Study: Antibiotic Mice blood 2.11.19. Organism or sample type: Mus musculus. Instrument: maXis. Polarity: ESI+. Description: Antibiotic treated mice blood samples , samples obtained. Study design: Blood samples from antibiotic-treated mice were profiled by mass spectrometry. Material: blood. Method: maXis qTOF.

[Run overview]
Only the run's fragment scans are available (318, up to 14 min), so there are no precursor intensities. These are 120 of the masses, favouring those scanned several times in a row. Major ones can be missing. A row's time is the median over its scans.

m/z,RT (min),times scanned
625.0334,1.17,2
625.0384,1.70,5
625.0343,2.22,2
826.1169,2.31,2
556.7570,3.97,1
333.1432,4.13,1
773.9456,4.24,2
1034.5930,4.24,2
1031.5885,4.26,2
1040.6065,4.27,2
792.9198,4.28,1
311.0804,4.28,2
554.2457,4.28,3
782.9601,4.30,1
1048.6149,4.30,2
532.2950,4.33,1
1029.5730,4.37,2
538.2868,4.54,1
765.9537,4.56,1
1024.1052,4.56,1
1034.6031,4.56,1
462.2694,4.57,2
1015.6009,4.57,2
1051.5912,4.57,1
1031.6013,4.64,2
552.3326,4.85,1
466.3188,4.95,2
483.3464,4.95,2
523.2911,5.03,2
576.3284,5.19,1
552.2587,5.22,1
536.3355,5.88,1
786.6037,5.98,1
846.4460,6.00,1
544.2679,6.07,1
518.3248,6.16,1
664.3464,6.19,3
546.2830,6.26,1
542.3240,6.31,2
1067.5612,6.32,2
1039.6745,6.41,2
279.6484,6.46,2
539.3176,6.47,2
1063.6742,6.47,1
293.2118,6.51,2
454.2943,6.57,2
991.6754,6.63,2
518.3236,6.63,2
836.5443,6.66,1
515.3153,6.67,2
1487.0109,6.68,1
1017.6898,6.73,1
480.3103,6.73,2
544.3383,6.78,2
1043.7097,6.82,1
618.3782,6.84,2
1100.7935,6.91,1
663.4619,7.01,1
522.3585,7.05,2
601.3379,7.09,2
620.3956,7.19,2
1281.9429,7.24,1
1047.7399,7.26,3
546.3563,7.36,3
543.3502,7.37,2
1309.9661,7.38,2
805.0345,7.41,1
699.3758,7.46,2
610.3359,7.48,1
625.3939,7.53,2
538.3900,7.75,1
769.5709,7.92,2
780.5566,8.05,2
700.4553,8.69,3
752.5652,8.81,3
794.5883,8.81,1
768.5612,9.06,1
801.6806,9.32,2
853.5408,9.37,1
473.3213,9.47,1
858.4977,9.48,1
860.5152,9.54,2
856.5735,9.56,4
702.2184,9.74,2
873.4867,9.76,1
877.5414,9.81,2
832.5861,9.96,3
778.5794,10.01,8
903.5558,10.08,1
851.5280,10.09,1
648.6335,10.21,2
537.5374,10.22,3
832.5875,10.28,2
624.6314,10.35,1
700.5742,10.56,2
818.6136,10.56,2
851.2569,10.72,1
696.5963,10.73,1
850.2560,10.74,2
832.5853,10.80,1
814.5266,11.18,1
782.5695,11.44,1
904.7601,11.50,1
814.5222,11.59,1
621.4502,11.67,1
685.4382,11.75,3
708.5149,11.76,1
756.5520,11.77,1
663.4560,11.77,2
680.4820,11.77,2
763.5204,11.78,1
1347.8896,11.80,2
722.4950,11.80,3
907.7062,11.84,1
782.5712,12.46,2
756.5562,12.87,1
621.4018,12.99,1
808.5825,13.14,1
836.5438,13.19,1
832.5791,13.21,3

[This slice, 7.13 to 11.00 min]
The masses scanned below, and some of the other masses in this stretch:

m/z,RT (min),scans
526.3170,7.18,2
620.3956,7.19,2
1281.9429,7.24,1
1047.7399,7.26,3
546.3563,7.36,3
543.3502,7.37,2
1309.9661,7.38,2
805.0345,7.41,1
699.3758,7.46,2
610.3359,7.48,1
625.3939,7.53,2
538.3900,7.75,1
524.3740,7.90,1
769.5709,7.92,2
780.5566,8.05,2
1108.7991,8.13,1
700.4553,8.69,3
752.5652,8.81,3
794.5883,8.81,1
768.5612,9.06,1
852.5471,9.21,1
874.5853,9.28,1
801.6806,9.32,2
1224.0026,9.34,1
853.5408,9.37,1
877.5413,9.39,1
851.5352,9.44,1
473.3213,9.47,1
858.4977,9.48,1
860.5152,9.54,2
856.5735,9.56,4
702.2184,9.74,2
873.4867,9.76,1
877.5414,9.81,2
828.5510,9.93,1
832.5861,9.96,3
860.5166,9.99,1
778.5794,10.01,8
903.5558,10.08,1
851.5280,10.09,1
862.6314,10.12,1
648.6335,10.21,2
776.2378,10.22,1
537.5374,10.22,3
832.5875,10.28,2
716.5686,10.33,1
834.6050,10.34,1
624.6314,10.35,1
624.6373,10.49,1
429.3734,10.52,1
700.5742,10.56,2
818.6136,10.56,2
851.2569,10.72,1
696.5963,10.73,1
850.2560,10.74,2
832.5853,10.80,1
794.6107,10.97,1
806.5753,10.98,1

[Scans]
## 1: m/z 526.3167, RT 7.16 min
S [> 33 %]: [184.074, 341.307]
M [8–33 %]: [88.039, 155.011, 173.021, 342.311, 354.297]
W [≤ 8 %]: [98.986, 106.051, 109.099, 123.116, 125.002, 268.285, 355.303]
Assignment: A weak lead: LPS 18:0, C24H48NO9P, [M+H]+. Estimated probability 0.56.
Assigned peaks: 88.039 = C3H6NO2+; 98.986 = H4O4P+; 106.051 = C3H8NO3+; 123.116 = C9H15+; 341.307 = C21H41O3+; 354.297 = C21H40NO3+

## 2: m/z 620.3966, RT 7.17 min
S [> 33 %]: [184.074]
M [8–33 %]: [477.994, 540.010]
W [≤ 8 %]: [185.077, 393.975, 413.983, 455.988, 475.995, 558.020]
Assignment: Best ion formula, uncertain: C31H59NO9P+.

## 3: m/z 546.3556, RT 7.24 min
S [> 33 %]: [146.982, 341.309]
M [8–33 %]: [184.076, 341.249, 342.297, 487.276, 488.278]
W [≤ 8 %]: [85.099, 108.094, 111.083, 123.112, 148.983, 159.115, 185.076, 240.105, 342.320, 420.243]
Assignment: Probably LPC 18:0, C26H54NO7P, as [M+Na]+. Estimated probability 0.75.
Assigned peaks: 146.982 = C2H5NaO4P+; 341.249 = C23H33O2+; 342.297 = C20H40NO3+; 487.276 = C23H45NaO7P+ (C3H9N lost); 488.278 = C22H44NNaO7P+ (C4H10 lost)

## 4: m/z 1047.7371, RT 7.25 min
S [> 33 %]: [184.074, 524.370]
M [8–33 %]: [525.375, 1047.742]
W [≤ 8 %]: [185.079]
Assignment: Best ion formula, uncertain: C52H109N2O14P2+. Estimated probability 0.80. Likely class: Glycerophospholipids.

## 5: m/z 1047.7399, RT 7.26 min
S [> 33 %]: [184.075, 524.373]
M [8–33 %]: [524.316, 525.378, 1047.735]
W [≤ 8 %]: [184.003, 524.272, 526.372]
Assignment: Best ion formula, uncertain: C52H109N2O14P2+. Estimated probability 0.80. Likely class: Glycerophospholipids.

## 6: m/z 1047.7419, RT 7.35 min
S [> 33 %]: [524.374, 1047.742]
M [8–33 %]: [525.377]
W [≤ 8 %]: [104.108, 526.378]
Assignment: The ion is C52H109N2O14P2+. Some main peaks are unassigned, so the spectrum may be mixed.

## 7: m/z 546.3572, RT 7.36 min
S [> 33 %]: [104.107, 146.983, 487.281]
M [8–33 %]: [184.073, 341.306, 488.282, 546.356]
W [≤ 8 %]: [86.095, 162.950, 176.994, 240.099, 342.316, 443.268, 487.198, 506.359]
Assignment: A weak lead: LPC 18:0, C26H54NO7P, [M+Na]+. Estimated probability 0.52.
Assigned peaks: 86.095 = C5H12N+; 104.107 = C5H14NO+; 341.306 = C21H41O3+; 487.281 = C23H45NaO7P+ (C3H9N lost); 546.356 = C26H54NNaO7P+ (precursor)

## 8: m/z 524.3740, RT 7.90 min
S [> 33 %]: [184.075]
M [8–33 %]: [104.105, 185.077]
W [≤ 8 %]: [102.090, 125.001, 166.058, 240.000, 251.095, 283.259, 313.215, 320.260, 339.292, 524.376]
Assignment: The ion is C26H55NO7P+. Estimated probability 1.00. Likely class: Glycerophospholipids.
Assigned peaks: 102.090 = C5H12NO+; 104.105 = C5H14NO+; 125.001 = C2H6O4P+; 313.215 = C14H34O5P+; 524.376 = C26H55NO7P+ (precursor)

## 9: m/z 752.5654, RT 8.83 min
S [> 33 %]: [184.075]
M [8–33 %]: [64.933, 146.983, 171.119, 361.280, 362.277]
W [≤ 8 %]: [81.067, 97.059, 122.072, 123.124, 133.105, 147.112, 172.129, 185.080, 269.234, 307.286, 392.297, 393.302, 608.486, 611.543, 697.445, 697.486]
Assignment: Best ion formula, uncertain: C43H79NO7P+. Estimated probability 0.90. Likely class: Glycerophospholipids. A better scan would help confirm this.
Assigned peaks: 146.983 = C4H4O4P+; 362.277 = C19H41NO3P+; 611.543 = C41H71O3+

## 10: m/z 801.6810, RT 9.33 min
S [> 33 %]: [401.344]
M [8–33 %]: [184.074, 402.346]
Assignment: The ion is C54H89O4+. Estimated probability 1.00. Likely class: Steroids and steroid derivatives.
Assigned peaks: 401.344 = C27H45O2+

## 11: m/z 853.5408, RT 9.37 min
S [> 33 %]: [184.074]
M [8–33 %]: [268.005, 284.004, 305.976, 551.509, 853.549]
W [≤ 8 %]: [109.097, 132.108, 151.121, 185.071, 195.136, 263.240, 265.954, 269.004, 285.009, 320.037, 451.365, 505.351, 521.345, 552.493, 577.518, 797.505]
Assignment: A weak lead: PC 38:7;O3, C46H78NO11P, [M+H]+. What was isolated is the M+1 isotope of that ion. Estimated probability 0.54.

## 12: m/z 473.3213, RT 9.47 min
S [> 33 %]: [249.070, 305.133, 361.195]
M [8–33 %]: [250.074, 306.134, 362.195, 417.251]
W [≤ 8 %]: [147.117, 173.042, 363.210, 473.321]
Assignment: Likely formula C29H45O3P ([M+H]+, ion C29H46O3P+).

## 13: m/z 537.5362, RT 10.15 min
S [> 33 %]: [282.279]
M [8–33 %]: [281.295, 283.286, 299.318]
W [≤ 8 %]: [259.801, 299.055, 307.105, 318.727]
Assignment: [M+H]+ of C34H68N2O2; a weak lead is N-[2-(hexadecanoylamino)ethyl]hexadecanamide, CCCCCCCCCCCCCCCC(=O)NCCNC(=O)CCCCCCCCCCCCCCC or something close to it. Estimated probability 0.65. Likely class: Fatty Acyls.
Assigned peaks: 281.295 = C18H37N2+; 282.279 = C18H36NO+

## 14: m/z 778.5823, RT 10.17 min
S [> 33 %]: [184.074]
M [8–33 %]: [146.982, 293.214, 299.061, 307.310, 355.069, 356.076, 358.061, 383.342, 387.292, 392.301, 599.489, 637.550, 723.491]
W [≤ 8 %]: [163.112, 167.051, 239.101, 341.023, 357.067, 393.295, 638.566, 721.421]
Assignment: Best ion formula, uncertain: C45H81NO7P+.
Assigned peaks: 163.112 = C11H15O+

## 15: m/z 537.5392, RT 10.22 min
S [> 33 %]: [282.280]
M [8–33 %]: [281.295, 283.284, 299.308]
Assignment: [M+H]+ of C34H68N2O2; a weak lead is N-[2-(hexadecanoylamino)ethyl]hexadecanamide, CCCCCCCCCCCCCCCC(=O)NCCNC(=O)CCCCCCCCCCCCCCC or something close to it. Estimated probability 0.68. Likely class: Fatty Acyls.
Assigned peaks: 281.295 = C18H37N2+; 282.280 = C18H36NO+; 299.308 = C18H39N2O+

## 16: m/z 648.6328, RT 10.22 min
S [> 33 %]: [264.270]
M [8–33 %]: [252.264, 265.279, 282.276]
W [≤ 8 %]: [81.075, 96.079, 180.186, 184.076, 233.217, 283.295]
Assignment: A weak lead: Cer 42:2;O2, C42H81NO3, [M+H]+. Estimated probability 0.57.
Assigned peaks: 264.270 = C18H34N+; 282.276 = C18H36NO+

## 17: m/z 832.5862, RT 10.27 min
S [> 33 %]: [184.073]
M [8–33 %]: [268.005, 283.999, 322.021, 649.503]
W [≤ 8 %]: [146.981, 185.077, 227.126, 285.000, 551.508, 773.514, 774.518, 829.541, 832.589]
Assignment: Likely formula C48H82NO8P ([M+H]+, ion C48H83NO8P+). Estimated probability 0.84. Likely class: Glycerophospholipids.
Assigned peaks: 227.126 = C12H19O4+; 551.508 = C35H67O4+; 773.514 = C45H74O8P+ (C3H9N lost); 832.589 = C48H83NO8P+ (precursor)

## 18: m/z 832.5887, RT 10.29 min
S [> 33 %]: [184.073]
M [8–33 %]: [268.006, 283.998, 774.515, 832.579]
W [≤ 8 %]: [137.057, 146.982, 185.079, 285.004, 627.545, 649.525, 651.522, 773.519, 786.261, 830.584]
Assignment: Probably PC 40:7, C48H82NO8P, as [M+H]+. Estimated probability 0.76.
Assigned peaks: 146.982 = C4H4O4P+; 185.079 = C9H13O4+; 283.998 = C10H7NO7P+; 773.519 = C45H74O8P+ (C3H9N lost); 832.579 = C48H83NO8P+ (precursor)

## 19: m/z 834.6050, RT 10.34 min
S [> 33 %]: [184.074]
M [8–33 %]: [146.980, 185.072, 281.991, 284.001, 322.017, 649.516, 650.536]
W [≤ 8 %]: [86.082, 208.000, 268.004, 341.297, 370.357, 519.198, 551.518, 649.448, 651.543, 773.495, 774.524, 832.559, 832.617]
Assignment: Probably PC 40:6, C48H84NO8P, as [M+H]+. Estimated probability 0.77.
Assigned peaks: 551.518 = C39H67O+

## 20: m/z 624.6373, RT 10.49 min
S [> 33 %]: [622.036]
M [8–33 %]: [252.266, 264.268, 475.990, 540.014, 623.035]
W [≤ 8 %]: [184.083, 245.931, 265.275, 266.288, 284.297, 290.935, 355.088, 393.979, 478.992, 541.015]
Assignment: Best ion formula, uncertain: C40H82NO3+. Some main peaks are unassigned, so the spectrum may be mixed.

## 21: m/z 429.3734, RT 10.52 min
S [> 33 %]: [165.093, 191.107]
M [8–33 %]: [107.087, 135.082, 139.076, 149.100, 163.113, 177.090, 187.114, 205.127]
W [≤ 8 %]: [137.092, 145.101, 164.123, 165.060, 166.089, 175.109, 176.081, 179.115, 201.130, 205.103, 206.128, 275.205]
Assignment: The ion is C29H49O2+. Some main peaks are unassigned, so the spectrum may be mixed.

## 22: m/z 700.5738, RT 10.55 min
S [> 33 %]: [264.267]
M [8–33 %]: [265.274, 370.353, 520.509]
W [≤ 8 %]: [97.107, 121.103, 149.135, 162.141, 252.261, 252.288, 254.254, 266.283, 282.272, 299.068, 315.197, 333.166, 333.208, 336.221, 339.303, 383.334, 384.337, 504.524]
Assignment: Likely formula C40H77NO8 ([M+H]+, ion C40H78NO8+). Estimated probability 0.94.
Assigned peaks: 121.103 = C9H13+; 264.267 = C18H34N+; 266.283 = C18H36N+; 333.208 = C20H29O4+; 339.303 = C25H39+; 383.334 = C27H43O+; 520.509 = C34H66NO2+

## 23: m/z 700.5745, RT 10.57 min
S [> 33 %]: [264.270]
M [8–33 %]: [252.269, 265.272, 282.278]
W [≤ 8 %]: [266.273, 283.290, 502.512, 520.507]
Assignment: A weak lead: HexCer 34:1;O2, C40H77NO8, [M+H]+. Estimated probability 0.59.
Assigned peaks: 252.269 = C17H34N+; 264.270 = C18H34N+; 282.278 = C18H36NO+; 520.507 = C34H66NO2+

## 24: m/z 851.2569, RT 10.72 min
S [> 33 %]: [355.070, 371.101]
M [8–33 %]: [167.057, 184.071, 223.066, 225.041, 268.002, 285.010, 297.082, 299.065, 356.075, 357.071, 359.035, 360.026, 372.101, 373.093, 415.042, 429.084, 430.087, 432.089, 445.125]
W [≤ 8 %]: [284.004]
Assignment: Reads as siloxane background ion. Estimated probability 0.95.

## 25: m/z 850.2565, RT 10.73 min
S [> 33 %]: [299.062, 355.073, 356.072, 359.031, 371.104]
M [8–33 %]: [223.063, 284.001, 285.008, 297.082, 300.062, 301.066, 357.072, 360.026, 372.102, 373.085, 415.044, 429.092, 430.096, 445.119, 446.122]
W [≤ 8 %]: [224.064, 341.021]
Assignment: Reads as siloxane background ion. Estimated probability 0.95.

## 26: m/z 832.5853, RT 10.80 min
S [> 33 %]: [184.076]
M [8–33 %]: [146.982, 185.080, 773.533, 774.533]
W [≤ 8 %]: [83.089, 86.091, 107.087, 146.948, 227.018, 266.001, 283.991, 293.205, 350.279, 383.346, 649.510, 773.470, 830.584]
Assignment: Likely formula C48H82NO8P ([M+H]+, ion C48H83NO8P+). Estimated probability 1.00. Likely class: Glycerophospholipids.
Assigned peaks: 107.087 = C8H11+; 146.948 = C3O5P+; 350.279 = C18H41NO3P+

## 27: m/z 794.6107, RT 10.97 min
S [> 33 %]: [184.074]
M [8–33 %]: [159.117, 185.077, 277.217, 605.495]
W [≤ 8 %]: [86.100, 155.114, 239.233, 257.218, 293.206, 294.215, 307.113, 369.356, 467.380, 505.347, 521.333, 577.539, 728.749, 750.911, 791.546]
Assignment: Likely formula C46H84NO7P ([M+H]+, ion C46H85NO7P+). Estimated probability 0.80. Likely class: Glycerophospholipids.
Assigned peaks: 159.117 = C12H15+; 277.217 = C18H29O2+; 467.380 = C25H56O5P+; 577.539 = C41H69O+; 605.495 = C34H70O6P+

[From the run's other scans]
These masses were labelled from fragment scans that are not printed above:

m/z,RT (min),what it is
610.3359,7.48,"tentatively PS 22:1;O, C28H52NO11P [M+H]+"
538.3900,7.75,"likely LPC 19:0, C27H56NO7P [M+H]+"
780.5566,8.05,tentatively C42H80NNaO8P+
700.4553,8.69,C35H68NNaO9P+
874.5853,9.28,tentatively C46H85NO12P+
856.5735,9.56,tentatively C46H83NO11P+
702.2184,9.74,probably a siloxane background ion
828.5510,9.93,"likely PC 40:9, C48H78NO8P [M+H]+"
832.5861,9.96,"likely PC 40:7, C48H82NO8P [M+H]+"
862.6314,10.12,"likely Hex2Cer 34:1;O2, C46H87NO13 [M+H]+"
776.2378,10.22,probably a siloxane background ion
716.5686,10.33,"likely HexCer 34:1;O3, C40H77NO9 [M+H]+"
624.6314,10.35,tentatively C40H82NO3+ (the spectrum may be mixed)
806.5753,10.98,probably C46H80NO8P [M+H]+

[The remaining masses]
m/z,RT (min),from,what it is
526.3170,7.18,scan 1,"tentatively LPS 18:0, C24H48NO9P [M+H]+"
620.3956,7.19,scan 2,tentatively C31H59NO9P+
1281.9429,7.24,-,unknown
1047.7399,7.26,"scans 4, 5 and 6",tentatively C52H109N2O14P2+
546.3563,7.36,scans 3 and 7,"likely LPC 18:0, C26H54NO7P [M+Na]+"
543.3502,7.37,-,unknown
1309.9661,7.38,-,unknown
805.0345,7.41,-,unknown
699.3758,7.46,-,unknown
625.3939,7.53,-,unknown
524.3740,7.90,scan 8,C26H55NO7P+
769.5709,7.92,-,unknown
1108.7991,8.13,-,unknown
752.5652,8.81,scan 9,tentatively C43H79NO7P+
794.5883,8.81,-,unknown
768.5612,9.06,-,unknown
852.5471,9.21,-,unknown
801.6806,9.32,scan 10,C54H89O4+
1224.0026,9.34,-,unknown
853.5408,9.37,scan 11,perhaps an isotope peak of C46H79NO11P+
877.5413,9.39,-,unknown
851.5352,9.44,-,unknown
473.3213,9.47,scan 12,probably C29H45O3P [M+H]+
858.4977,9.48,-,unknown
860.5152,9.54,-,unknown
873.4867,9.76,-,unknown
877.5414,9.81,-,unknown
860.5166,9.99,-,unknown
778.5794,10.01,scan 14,tentatively C45H81NO7P+
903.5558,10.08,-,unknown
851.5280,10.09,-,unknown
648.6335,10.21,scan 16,"tentatively Cer 42:2;O2, C42H81NO3 [M+H]+"
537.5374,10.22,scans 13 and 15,"tentatively N-[2-(hexadecanoylamino)ethyl]hexadecanamide or an isomer, C34H68N2O2 [M+H]+, usually a lab contaminant"
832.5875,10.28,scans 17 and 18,"likely PC 40:7, C48H82NO8P [M+H]+"
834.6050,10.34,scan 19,"likely PC 40:6, C48H84NO8P [M+H]+"
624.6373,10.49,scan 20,tentatively C40H82NO3+ (the spectrum may be mixed)
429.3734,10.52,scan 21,probably C29H49O2+ (the spectrum may be mixed)
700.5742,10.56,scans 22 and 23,"tentatively HexCer 34:1;O2, C40H77NO8 [M+H]+"
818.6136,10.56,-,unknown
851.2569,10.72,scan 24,probably a siloxane background ion
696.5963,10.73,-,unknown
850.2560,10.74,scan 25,probably a siloxane background ion
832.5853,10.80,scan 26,probably C48H82NO8P [M+H]+
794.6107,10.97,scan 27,probably C46H84NO7P [M+H]+